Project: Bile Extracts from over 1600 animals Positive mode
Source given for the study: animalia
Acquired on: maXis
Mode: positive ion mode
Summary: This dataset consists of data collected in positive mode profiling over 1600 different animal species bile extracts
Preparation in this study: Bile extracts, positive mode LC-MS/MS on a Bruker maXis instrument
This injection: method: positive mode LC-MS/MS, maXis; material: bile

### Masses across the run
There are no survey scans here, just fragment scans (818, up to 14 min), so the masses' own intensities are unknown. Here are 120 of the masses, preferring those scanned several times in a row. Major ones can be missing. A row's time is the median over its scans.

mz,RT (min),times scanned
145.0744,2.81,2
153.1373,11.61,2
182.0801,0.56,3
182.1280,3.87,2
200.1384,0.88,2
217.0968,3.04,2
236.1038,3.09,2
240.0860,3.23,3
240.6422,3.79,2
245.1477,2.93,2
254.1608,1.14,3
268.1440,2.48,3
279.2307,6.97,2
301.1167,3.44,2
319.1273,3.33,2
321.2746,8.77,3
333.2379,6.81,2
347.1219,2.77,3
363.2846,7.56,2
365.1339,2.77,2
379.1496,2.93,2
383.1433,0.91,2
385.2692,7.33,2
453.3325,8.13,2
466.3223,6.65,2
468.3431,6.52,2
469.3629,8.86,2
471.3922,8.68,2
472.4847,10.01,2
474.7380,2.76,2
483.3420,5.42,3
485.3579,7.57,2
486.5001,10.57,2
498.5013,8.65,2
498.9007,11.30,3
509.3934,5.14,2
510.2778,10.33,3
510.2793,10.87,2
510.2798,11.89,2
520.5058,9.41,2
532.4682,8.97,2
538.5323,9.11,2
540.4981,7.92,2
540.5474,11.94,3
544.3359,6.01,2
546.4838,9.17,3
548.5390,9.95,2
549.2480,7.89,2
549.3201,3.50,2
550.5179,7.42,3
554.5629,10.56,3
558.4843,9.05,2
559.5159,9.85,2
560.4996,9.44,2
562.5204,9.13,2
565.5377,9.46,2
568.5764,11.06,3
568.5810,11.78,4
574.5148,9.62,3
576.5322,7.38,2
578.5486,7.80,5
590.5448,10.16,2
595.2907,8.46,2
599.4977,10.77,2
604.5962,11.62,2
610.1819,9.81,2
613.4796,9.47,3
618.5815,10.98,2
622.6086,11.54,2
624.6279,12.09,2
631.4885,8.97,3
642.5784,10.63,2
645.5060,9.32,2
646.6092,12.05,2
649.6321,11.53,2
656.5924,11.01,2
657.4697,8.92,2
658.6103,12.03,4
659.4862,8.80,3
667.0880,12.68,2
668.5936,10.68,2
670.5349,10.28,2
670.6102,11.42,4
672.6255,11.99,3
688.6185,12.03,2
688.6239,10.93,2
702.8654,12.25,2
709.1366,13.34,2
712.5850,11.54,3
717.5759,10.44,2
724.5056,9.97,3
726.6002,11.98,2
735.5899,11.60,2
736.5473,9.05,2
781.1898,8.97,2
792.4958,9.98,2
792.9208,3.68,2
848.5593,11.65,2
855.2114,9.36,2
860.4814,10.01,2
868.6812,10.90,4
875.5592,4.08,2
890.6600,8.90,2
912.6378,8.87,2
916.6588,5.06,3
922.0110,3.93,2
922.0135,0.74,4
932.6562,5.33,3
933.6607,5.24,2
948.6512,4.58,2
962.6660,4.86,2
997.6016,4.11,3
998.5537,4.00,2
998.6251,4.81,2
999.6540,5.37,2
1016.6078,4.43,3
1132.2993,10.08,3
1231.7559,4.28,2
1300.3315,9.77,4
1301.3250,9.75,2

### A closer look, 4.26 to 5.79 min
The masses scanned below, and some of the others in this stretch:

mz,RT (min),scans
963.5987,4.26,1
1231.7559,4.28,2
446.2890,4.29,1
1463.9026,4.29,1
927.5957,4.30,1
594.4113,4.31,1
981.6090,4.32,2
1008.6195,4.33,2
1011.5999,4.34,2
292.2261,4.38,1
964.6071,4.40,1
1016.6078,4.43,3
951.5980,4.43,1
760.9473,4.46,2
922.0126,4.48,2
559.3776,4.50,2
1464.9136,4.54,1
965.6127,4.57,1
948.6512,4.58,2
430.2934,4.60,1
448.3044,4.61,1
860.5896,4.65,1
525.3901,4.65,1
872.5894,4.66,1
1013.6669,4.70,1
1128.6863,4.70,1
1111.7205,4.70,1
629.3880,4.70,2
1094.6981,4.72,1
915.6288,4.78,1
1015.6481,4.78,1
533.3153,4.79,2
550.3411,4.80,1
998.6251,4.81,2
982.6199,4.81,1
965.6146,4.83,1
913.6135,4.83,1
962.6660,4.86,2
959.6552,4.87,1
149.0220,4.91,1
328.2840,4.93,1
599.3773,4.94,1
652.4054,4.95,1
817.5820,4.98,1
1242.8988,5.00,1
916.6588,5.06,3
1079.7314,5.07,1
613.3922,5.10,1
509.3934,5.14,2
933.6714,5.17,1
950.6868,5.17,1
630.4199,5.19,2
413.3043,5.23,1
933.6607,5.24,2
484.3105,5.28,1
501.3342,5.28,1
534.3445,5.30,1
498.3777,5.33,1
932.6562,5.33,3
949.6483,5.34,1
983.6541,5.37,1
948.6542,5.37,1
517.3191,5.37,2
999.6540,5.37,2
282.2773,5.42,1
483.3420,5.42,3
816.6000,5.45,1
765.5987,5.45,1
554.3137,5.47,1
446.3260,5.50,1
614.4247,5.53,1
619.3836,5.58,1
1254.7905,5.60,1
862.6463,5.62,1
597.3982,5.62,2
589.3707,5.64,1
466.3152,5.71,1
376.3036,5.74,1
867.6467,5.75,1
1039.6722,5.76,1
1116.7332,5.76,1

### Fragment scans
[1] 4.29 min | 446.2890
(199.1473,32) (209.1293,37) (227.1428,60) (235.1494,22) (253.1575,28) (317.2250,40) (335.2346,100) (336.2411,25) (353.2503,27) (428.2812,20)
The ion is C26H40NO5+. Likely class: Steroids and steroid derivatives.
Peaks: 335.2346 = C24H31O+; 317.2250 = C24H29+; 253.1575 = C18H21O+; 227.1428 = C16H19O+; 209.1293 = C16H17+; 199.1473 = C15H19+

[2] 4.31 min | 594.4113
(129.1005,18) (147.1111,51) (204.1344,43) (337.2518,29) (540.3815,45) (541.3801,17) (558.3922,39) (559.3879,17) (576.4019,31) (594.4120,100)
Tentatively CC(CCC(=O)NCC(=O)NC(CCCCN)C(=O)O)C1CCC2C3C(O)CC4CC(O)CCC4(C)C3CC(O)C12C or a related isomer (C32H55N3O7, [M+H]+). Likely class: Steroids and steroid derivatives.
Peaks: 594.4120 = C32H56N3O7+ precursor; 576.4019 = C32H54N3O6+ (loss of H2O); 558.3922 = C32H52N3O5+ (loss of 2 H2O); 541.3801 = C29H53N2O7+ (loss of C3H3N); 540.3815 = C32H50N3O4+ (loss of 3 H2O); 147.1111 = C6H15N2O2+; 129.1005 = C6H13N2O+

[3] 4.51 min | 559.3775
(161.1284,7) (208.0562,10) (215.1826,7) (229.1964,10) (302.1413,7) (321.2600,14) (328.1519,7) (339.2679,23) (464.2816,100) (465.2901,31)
No formula scored well. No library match. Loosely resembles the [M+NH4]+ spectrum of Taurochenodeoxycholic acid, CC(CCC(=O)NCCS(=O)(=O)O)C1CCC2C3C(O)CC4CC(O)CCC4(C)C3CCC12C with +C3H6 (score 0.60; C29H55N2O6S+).

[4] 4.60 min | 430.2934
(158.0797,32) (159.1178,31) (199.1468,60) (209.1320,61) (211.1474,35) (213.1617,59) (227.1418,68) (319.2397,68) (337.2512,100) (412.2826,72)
The ion is C26H40NO4+. Likely class: Steroids and steroid derivatives.
Peaks: 412.2826 = C26H38NO3+ (loss of H2O); 337.2512 = C24H33O+ (loss of C2H7NO3); 319.2397 = C24H31+; 227.1418 = C16H19O+; 213.1617 = C16H21+; 211.1474 = C16H19+; 209.1320 = C16H17+; 199.1468 = C15H19+; 158.0797 = C7H12NO3+

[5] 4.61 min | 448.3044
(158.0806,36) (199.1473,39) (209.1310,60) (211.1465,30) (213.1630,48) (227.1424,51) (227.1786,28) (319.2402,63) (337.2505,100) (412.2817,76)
The ion is C26H42NO5+. Likely class: Steroids and steroid derivatives.
Peaks: 412.2817 = C26H38NO3+ (loss of 2 H2O); 337.2505 = C24H33O+; 319.2402 = C24H31+; 227.1786 = C17H23+; 227.1424 = C16H19O+; 213.1630 = C16H21+; 211.1465 = C16H19+; 209.1310 = C16H17+; 199.1473 = C15H19+; 158.0806 = C7H12NO3+

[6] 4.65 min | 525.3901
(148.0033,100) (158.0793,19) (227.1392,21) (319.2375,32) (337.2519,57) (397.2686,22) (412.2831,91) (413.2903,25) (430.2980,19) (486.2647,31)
Best ion formula, uncertain: C29H53N2O6+. Likely class: Steroids and steroid derivatives.
Peaks: 412.2831 = C26H38NO3+; 319.2375 = C19H31N2O2+; 227.1392 = C11H19N2O3+; 158.0793 = C7H12NO3+
Ranked candidates for C29H49NO6 [M+NH4]+: 0.12 CC(C)OC(=O)CNC(=O)CCC(C)C1CCC2C3C(O)CC4CC(O)CCC4(C)C3CC(O)C12C; 0.05 Val-CA, CC(C)C(NC(=O)CCC(C)C1CCC2C3C(O)CC4CC(O)CCC4(C)C3CC(O)C12C)C(=O)O; 0.05 CCC1C(O)C2C(CC(O)C3(C)C(C(C)CCC(=O)NCCC(=O)O)CCC23)C2(C)CCC(O)CC12; 0.04 CC(CCC(=O)NCCCCC(=O)O)C1CCC2C3C(O)CC4CC(O)CCC4(C)C3CC(O)C12C (in silico); 0.74 not listed

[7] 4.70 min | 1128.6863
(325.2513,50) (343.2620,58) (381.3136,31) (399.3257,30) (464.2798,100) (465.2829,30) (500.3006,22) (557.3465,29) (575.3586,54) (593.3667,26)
Likely formula C29H49NO7S ([2M+NH4]+, ion C58H102N3O14S2+). Another ion of the same compound would help confirm this.

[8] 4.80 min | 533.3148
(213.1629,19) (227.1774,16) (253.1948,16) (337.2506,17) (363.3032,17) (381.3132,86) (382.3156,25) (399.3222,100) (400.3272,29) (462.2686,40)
Level 2: C27H48O8S | [M+H]+ | S(=O)(=O)(O)OCC(C)(O)CCCC(C)C1CCC2C3C(O)CC4CC(O)CCC4(C)C3CC(O)C12C. (Lipids and lipid-like molecules / Steroids and steroid derivatives).
Peaks: 381.3132 = C24H45OS+; 363.3032 = C24H43S+; 227.1774 = C17H23+; 213.1629 = C16H21+

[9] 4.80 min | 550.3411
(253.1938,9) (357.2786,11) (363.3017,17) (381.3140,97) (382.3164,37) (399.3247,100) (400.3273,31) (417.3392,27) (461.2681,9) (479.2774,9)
Appears at about the same time as scan 8, and the two masses fit one molecule, C27H48O8S, as [M+H]+ there and [M+NH4]+ here. So this ion is probably C27H52NO8S+.
Peaks: 479.2774 = C27H43O5S+; 461.2681 = C27H41O4S+; 417.3392 = C24H49O3S+; 399.3247 = C24H47O2S+; 381.3140 = C24H45OS+; 253.1938 = C19H25+
Ranked candidates for C27H48O8S [M+NH4]+: 0.14 CC(CCCC(C)(O)COS(=O)(=O)O)C1CCC2C3C(O)CC4CC(O)CCC4(C)C3CC(O)C12C; 0.06 5b-Cyprinol sulfate, CC(CCCC(CO)COS(=O)(=O)O)C1CCC2C3C(O)CC4CC(O)CCC4(C)C3CC(O)C12C; 0.03 CC(CO)C(CCC(C)C1CCC2C3C(O)CC4CC(O)CCC4(C)C3CC(O)C12C)OS(=O)(=O)O (in silico); 0.77 not listed

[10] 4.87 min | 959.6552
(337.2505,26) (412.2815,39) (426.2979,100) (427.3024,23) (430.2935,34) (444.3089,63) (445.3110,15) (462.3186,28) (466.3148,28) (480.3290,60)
The ion is C54H91N2O12+. Likely class: Steroids and steroid derivatives.
Peaks: 480.3290 = C27H46NO6+; 466.3148 = C26H44NO6+; 462.3186 = C27H44NO5+; 444.3089 = C27H42NO4+; 430.2935 = C26H40NO4+; 426.2979 = C27H40NO3+; 412.2815 = C26H38NO3+; 337.2505 = C24H33O+

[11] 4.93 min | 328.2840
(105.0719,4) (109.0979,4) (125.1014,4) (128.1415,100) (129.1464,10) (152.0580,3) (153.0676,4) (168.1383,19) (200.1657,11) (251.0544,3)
Best ion formula, uncertain: C19H38NO3+.
Peaks: 168.1383 = C10H18NO+; 128.1415 = C8H18N+

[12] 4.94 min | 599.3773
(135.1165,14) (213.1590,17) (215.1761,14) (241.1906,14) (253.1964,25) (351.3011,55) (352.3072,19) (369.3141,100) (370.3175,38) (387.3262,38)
Likely formula C32H54O10 ([M+H]+, ion C32H55O10+). Likely class: Steroids and steroid derivatives.
Peaks: 387.3262 = C26H43O2+; 369.3141 = C26H41O+; 135.1165 = C10H15+

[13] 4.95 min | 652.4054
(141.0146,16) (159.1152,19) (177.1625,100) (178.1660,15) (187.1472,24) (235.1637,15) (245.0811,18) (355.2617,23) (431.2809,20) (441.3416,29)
No formula scored well. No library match.

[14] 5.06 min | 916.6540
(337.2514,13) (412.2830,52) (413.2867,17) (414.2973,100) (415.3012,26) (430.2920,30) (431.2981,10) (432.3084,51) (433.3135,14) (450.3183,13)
The ion is C52H90N3O10+. Another ion of the same compound would help confirm this.
Peaks: 412.2830 = C26H38NO3+; 337.2514 = C24H33O+

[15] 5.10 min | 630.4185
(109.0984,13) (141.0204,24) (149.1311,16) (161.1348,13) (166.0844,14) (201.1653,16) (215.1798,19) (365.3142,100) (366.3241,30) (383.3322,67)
The ion is C33H60NO10+. Another ion of the same compound would help confirm this.

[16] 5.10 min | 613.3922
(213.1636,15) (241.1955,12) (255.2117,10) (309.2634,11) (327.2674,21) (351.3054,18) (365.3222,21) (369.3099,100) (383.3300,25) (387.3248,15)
Best ion formula, uncertain: C33H57O10+.
Peaks: 387.3248 = C26H43O2+; 383.3300 = C27H43O+; 369.3099 = C26H41O+; 327.2674 = C23H35O+; 255.2117 = C19H27+; 241.1955 = C18H25+; 213.1636 = C16H21+
Ranked candidates for C33H56O10 [M+H]+: 0.32 cholestane-3,7,12,25-tetrol-3-glucuronide, CC(CCCC(C)(C)O)C1CCC2C3C(O)CC4CC(OC5OC(C(=O)O)C(O)C(O)C5O)CCC4(C)C3CC(O)C12C; 0.05 CC(C)CC(CC(C)C1CCC2C3C(O)CC4CC(O)CCC4(C)C3CC(O)C12C)OC1OC(C(=O)O)C(O)C(O)C1O; 0.63 not listed

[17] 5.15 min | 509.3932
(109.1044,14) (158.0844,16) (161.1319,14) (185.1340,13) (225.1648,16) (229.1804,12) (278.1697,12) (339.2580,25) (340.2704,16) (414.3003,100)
Low-mass fragments fit 161.1319 C12H17+. No formula scored well. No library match.

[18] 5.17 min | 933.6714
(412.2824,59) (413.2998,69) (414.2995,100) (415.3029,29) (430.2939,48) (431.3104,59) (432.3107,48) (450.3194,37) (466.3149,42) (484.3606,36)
Likely formula C27H46O6 ([2M+H]+, ion C54H93O12+). Another ion of the same compound would help confirm this.
Peaks: 431.3104 = C27H43O4+; 413.2998 = C27H41O3+

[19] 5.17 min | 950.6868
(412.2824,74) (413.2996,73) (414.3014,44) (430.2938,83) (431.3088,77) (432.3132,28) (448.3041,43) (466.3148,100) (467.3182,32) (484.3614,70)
Best ion formula, uncertain: C54H96NO12+. Another ion of the same compound would help confirm this.
Peaks: 484.3614 = C27H50NO6+; 466.3148 = C26H44NO6+; 448.3041 = C26H42NO5+; 430.2938 = C26H40NO4+; 414.3014 = C26H40NO3+; 413.2996 = C27H41O3+; 412.2824 = C26H38NO3+

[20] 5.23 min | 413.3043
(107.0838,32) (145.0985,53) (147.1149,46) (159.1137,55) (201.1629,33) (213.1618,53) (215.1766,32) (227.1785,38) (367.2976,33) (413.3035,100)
The ion is C27H41O3+. Likely class: Steroids and steroid derivatives.
Peaks: 413.3035 = C27H41O3+ precursor; 367.2976 = C26H39O+ (loss of CH2O2); 227.1785 = C17H23+; 215.1766 = C16H23+; 213.1618 = C16H21+; 201.1629 = C15H21+; 147.1149 = C11H15+; 107.0838 = C8H11+

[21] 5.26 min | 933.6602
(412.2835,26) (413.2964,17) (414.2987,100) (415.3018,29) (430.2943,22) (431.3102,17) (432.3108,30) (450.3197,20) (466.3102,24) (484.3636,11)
Best ion formula, uncertain: C54H93O12+. Likely class: Steroids and steroid derivatives. Another ion of the same compound would help confirm this.
Peaks: 431.3102 = C27H43O4+

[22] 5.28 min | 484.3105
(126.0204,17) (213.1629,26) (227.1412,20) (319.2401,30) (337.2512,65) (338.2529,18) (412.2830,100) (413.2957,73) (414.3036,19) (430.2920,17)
Best ion formula, uncertain: C26H46NO5S+. Likely class: Steroids and steroid derivatives.
Peaks: 430.2920 = C26H40NO4+; 414.3036 = C23H44NO3S+ (loss of C3H2O2); 319.2401 = C24H31+; 227.1412 = C16H19O+; 213.1629 = C16H21+; 126.0204 = C2H8NO3S+

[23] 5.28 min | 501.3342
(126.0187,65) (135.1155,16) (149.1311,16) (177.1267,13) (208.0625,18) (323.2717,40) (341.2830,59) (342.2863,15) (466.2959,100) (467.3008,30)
Taurolithocholic acid, CC(CCC(=O)NCCS(=O)(=O)O)C1CCC2C3CCC4CC(O)CCC4(C)C3CCC12C or a close isomer (C26H45NO5S, [M+NH4]+). Likely class: Steroids and steroid derivatives.
Peaks: 466.2959 = C26H44NO4S+ (loss of H2O + NH3); 323.2717 = C24H35+; 208.0625 = C7H14NO4S+; 177.1267 = C12H17O+; 149.1311 = C11H17+; 135.1155 = C10H15+; 126.0187 = C5H4NO3+
Ranked candidates for C26H45NO5S [M+NH4]+: 0.41 Taurolithocholic acid, CC(CCC(=O)NCCS(=O)(=O)O)C1CCC2C3CCC4CC(O)CCC4(C)C3CCC12C; 0.03 CC(CCC(=O)NCCS(=O)(=O)O)C1CCC2C3CCC4CC(O)CCC4(C)C3CC(C)C12; 0.56 not listed

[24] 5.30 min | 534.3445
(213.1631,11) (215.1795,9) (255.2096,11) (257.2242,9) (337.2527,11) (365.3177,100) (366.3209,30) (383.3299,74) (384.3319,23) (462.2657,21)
Best ion formula, uncertain: C27H52NO7S+.

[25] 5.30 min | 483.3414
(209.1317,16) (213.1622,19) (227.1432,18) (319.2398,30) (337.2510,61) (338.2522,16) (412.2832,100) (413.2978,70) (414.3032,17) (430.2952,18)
[M+NH4]+ of C26H43NO6. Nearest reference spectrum glycocholic acid, CC(CCC(=O)NCC(=O)O)C1CCC2C3C(O)CC4CC(O)CCC4(C)C3CC(O)C12C; the fit is partial, so an isomer is as likely. Belongs to Steroids and steroid derivatives.
Peaks: 430.2952 = C26H40NO4+ (loss of 2 H2O + NH3); 412.2832 = C26H38NO3+; 337.2510 = C24H33O+; 319.2398 = C24H31+; 227.1432 = C16H19O+; 213.1622 = C16H21+; 209.1317 = C16H17+

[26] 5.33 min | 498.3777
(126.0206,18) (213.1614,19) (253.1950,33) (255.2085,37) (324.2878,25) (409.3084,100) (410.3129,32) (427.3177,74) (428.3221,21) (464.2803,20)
The ion is C28H52NO6+. Likely class: Steroids and steroid derivatives.
Peaks: 427.3177 = C28H43O3+; 409.3084 = C28H41O2+; 324.2878 = C20H38NO2+; 255.2085 = C19H27+; 253.1950 = C19H25+; 213.1614 = C16H21+

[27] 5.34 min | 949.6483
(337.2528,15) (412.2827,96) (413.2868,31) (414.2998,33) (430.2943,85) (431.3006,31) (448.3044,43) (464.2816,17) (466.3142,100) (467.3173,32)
The ion is C54H90N2NaO10+. A better scan would help confirm this.
Peaks: 414.2998 = C26H40NO3+; 337.2528 = C24H33O+

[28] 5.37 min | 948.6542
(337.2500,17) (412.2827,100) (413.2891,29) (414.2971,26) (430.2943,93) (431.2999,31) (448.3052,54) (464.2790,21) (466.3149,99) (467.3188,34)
Appears at about the same time as scan 25, and together they fit one molecule, C26H43NO6, as [M+NH4]+ there and [2M+NH4]+ here. The ion is then C52H90N3O12+.
Peaks: 448.3052 = C26H42NO5+; 430.2943 = C26H40NO4+; 412.2827 = C26H38NO3+; 337.2500 = C24H33O+

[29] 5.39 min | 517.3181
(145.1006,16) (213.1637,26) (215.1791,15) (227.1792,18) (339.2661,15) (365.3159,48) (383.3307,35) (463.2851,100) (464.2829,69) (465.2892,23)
Likely formula C27H48O7S ([M+H]+, ion C27H49O7S+). Likely class: Steroids and steroid derivatives.
Peaks: 463.2851 = C27H43O4S+ (loss of 3 H2O); 383.3307 = C24H47OS+; 339.2661 = C24H35O+; 227.1792 = C17H23+; 215.1791 = C16H23+; 213.1637 = C16H21+; 145.1006 = C11H13+
Ranked candidates for C27H48O7S [M+H]+: 0.13 CC(CCCC(C)C1CCC2C3C(O)CC4CC(O)CCC4(C)C3CC(O)C12C)COS(=O)(=O)O (in silico); 0.87 not listed

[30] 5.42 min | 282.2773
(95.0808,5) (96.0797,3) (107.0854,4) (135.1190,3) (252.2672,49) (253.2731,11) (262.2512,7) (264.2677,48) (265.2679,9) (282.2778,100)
The ion is C18H36NO+.
Peaks: 282.2778 = C18H36NO+ precursor; 264.2677 = C18H34N+ (loss of H2O); 252.2672 = C17H34N+ (loss of CH2O); 107.0854 = C8H11+; 96.0797 = C6H10N+

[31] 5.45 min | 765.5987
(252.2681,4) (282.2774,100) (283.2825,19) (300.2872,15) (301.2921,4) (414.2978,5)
A weak lead: HexCer 38:5;O2, C44H77NO8, [M+NH4]+.
Peaks: 414.2978 = C26H40NO3+; 300.2872 = C18H38NO2+; 282.2774 = C18H36NO+

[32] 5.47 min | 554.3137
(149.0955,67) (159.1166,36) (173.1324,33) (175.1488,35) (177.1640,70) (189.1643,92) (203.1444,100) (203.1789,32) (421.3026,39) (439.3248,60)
Best ion formula, uncertain: C29H48NO7S+.
Peaks: 439.3248 = C26H47O3S+; 203.1789 = C15H23+; 203.1444 = C11H23OS+; 189.1643 = C14H21+; 177.1640 = C13H21+; 175.1488 = C13H19+; 173.1324 = C13H17+; 159.1166 = C12H15+; 149.0955 = C10H13O+

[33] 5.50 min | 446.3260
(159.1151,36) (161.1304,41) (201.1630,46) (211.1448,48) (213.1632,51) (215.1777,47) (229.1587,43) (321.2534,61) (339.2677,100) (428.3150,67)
Tentatively COC1CCC2(C)C(CCC3C2CC(O)C2(C)C(C(C)CCC(=O)NCC(=O)O)CCC32)C1 or a related isomer (C27H45NO5, [M+H-H2O]+). Likely class: Steroids and steroid derivatives.
Peaks: 428.3150 = C27H42NO3+ (loss of H2O); 339.2677 = C24H35O+; 321.2534 = C24H33+; 229.1587 = C16H21O+; 215.1777 = C16H23+; 213.1632 = C16H21+; 201.1630 = C15H21+; 161.1304 = C12H17+; 159.1151 = C12H15+
Ranked candidates for C27H45NO5 [M+H-H2O]+: 0.34 COC1CCC2(C)C(CCC3C2CC(O)C2(C)C(C(C)CCC(=O)NCC(=O)O)CCC32)C1; 0.05 COC(=O)CNC(=O)CCC(C)C1CCC2C3CCC4CC(O)CCC4(C)C3CC(O)C12C (in silico); 0.04 COC1CC2CC(O)CCC2(C)C2CCC3(C)C(C(C)CCC(=O)NCC(=O)O)CCC3C12; 0.57 not listed

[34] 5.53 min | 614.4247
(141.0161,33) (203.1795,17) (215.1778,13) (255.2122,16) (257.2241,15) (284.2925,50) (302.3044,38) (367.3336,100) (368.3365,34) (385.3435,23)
Best ion formula, uncertain: C33H60NO9+.
Peaks: 385.3435 = C27H45O+; 302.3044 = C18H40NO2+; 284.2925 = C18H38NO+; 257.2241 = C19H29+; 215.1778 = C16H23+; 203.1795 = C15H23+; 141.0161 = C6H5O4+

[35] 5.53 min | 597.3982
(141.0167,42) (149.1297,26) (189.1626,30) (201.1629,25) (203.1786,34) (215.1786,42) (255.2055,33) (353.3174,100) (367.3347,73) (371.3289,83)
Likely formula C33H56O9 ([M+H]+, ion C33H57O9+). Likely class: Steroids and steroid derivatives.
Peaks: 371.3289 = C26H43O+; 367.3347 = C27H43+; 353.3174 = C26H41+; 215.1786 = C16H23+; 203.1786 = C15H23+; 201.1629 = C15H21+; 189.1626 = C14H21+; 141.0167 = C6H5O4+

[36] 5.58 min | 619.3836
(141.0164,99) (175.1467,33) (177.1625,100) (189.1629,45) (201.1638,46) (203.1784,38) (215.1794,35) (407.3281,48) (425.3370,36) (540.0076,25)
Comes out with scan 35, and together they fit one molecule, C33H56O9, as [M+H]+ there and [M+Na]+ here. Going by this scan only: The ion is C35H55O9+.
Peaks: 425.3370 = C29H45O2+; 407.3281 = C29H43O+; 215.1794 = C16H23+; 203.1784 = C15H23+; 201.1638 = C15H21+; 189.1629 = C14H21+; 177.1625 = C13H21+; 175.1467 = C13H19+; 141.0164 = C6H5O4+
Ranked candidates for C35H54O9 [M+H]+: 0.26 CC1(C)CCC2C(=O)CC3(C)C(=CCC4C5(C)CCC(OC6OC(C(=O)O)C(O)C(O)C6O)C(C)(CO)C5CCC43C)C2C1; 0.74 not listed

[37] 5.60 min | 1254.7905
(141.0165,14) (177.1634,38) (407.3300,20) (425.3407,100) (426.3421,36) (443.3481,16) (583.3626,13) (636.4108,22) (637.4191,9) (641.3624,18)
The ion is C70H112NO18+. Another ion of the same compound would help confirm this.
Peaks: 443.3481 = C29H47O3+; 425.3407 = C29H45O2+; 407.3300 = C29H43O+; 177.1634 = C13H21+; 141.0165 = C6H5O4+

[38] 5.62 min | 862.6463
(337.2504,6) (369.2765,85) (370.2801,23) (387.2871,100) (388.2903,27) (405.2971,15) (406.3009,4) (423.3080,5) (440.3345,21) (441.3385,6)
Best ion formula, uncertain: C50H88NO10+. Another ion of the same compound would help confirm this.
Peaks: 440.3345 = C25H46NO5+; 423.3080 = C25H43O5+; 405.2971 = C25H41O4+; 387.2871 = C25H39O3+; 369.2765 = C25H37O2+; 337.2504 = C24H33O+

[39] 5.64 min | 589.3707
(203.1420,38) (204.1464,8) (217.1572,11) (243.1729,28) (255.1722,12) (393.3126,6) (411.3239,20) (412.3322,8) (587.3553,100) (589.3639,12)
Best ion formula, uncertain: C34H53O8+.
Peaks: 589.3639 = C34H53O8+ precursor; 411.3239 = C28H43O2+; 393.3126 = C28H41O+; 255.1722 = C18H23O+; 243.1729 = C17H23O+; 217.1572 = C15H21O+; 203.1420 = C14H19O+

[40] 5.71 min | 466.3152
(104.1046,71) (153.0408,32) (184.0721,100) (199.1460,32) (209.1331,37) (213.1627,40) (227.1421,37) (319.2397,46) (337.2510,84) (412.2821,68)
Losses from the precursor: 3 H2O to 412.2821. No formula scored well. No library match.

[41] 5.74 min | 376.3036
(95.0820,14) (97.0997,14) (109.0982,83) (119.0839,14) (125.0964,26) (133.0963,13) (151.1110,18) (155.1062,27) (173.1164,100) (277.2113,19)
Low-mass fragments fit 125.0964 C8H13O+, 97.0997 C7H13+. No formula scored well. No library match.

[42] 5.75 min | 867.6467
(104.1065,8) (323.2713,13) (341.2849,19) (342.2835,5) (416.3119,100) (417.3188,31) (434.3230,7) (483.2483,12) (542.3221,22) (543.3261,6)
The ion is C52H87N2O8+. Likely class: Steroids and steroid derivatives.
Peaks: 483.2483 = C27H35N2O6+; 434.3230 = C26H44NO4+; 417.3188 = C23H45O6+; 416.3119 = C26H42NO3+; 341.2849 = C24H37O+; 323.2713 = C24H35+; 104.1065 = C5H14NO+

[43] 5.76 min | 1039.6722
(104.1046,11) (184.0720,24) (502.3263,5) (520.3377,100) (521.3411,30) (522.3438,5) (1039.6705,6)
Best ion formula, uncertain: C52H101N2O14P2+. Much of the strong signal is not assigned to this ion.

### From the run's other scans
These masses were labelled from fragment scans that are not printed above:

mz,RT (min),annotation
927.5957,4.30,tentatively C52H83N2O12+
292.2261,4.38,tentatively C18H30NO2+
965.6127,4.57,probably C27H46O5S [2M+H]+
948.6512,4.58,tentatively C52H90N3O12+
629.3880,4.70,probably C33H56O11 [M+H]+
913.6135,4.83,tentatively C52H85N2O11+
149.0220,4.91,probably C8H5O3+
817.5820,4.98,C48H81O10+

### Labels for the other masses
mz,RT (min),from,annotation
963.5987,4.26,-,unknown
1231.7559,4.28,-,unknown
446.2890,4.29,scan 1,C26H40NO5+
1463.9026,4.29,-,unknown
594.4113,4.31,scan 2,"tentatively CC(CCC(=O)NCC(=O)NC(CCCCN)C(=O)O)C1CCC2C3C(O)CC4CC(O)CCC4(C)C3CC(O)C12C or an isomer, C32H55N3O7 [M+H]+"
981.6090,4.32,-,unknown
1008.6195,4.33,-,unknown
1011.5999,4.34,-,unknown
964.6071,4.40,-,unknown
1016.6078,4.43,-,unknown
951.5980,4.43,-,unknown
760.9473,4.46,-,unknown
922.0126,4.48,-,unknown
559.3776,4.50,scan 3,unknown
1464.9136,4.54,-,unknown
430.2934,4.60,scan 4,C26H40NO4+
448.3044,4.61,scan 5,C26H42NO5+
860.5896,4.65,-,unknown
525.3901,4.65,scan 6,tentatively C29H53N2O6+
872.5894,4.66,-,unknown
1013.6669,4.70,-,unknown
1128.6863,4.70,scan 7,probably C29H49NO7S [2M+NH4]+
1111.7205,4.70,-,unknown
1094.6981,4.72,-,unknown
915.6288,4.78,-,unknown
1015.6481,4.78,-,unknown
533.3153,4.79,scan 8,"putatively CC(CCCC(C)(O)COS(=O)(=O)O)C1CCC2C3C(O)CC4CC(O)CCC4(C)C3CC(O)C12C, C27H48O8S [M+H]+"
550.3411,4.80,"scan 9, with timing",probably [M+NH4]+ of the molecule that gives 533.3153 (C27H48O8S)
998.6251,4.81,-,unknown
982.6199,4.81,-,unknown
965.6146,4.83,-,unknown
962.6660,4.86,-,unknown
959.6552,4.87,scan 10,C54H91N2O12+
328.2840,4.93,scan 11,tentatively C19H38NO3+
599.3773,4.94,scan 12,probably C32H54O10 [M+H]+
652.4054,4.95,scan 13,unknown
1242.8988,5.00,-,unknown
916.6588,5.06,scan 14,probably C52H90N3O10+
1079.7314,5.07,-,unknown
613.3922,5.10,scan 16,tentatively C33H57O10+
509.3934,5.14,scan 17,unknown
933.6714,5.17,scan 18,probably C27H46O6 [2M+H]+
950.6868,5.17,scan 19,tentatively C54H96NO12+
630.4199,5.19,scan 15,probably C33H60NO10+
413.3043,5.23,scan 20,C27H41O3+
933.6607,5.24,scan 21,tentatively C54H93O12+
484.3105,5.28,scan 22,tentatively C26H46NO5S+
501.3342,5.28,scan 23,"Taurolithocholic acid or an isomer, C26H45NO5S [M+NH4]+"
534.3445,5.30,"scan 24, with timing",probably [M+NH4]+ of the molecule that gives 517.3191 (C27H48O7S)
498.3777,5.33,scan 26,C28H52NO6+
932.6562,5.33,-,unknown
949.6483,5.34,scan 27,probably C54H90N2NaO10+
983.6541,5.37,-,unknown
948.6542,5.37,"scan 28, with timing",probably [2M+NH4]+ of the molecule that gives 483.3420 (tentatively glycocholic acid or an isomer)
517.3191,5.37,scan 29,probably C27H48O7S [M+H]+
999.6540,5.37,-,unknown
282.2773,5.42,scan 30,C18H36NO+
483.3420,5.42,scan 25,"tentatively glycocholic acid or an isomer, C26H43NO6 [M+NH4]+"
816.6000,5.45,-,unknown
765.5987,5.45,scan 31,"tentatively HexCer 38:5;O2, C44H77NO8 [M+NH4]+"
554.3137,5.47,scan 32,tentatively C29H48NO7S+
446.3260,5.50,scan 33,"tentatively COC1CCC2(C)C(CCC3C2CC(O)C2(C)C(C(C)CCC(=O)NCC(=O)O)CCC32)C1 or an isomer, C27H45NO5 [M+H-H2O]+"
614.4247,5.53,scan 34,tentatively C33H60NO9+
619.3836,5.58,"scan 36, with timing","C35H55O9+, though it may just be [M+Na]+ of the molecule that gives 597.3982 (C33H56O9)"
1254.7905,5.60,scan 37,probably C70H112NO18+
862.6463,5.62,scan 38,tentatively C50H88NO10+
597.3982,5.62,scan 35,probably C33H56O9 [M+H]+
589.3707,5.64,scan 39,tentatively C34H53O8+
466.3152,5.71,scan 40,unknown
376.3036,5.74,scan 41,unknown
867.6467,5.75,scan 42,C52H87N2O8+
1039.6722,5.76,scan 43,tentatively C52H101N2O14P2+ (the spectrum may be mixed)
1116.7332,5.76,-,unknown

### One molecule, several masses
- At 4.79 min, 2 masses probably come from one molecule, putatively CC(CCCC(C)(O)COS(=O)(=O)O)C1CCC2C3C(O)CC4CC(O)CCC4(C)C3CC(O)C12C (C27H48O8S): 533.3153 [M+H]+ and 550.3411 [M+NH4]+.
- At 5.37 min, 2 masses probably come from one molecule, C27H48O7S: 517.3191 [M+H]+ and 534.3445 [M+NH4]+.
- At 5.42 min, 2 masses probably come from one molecule, tentatively glycocholic acid or an isomer (C26H43NO6): 483.3420 [M+NH4]+ and 948.6542 [2M+NH4]+.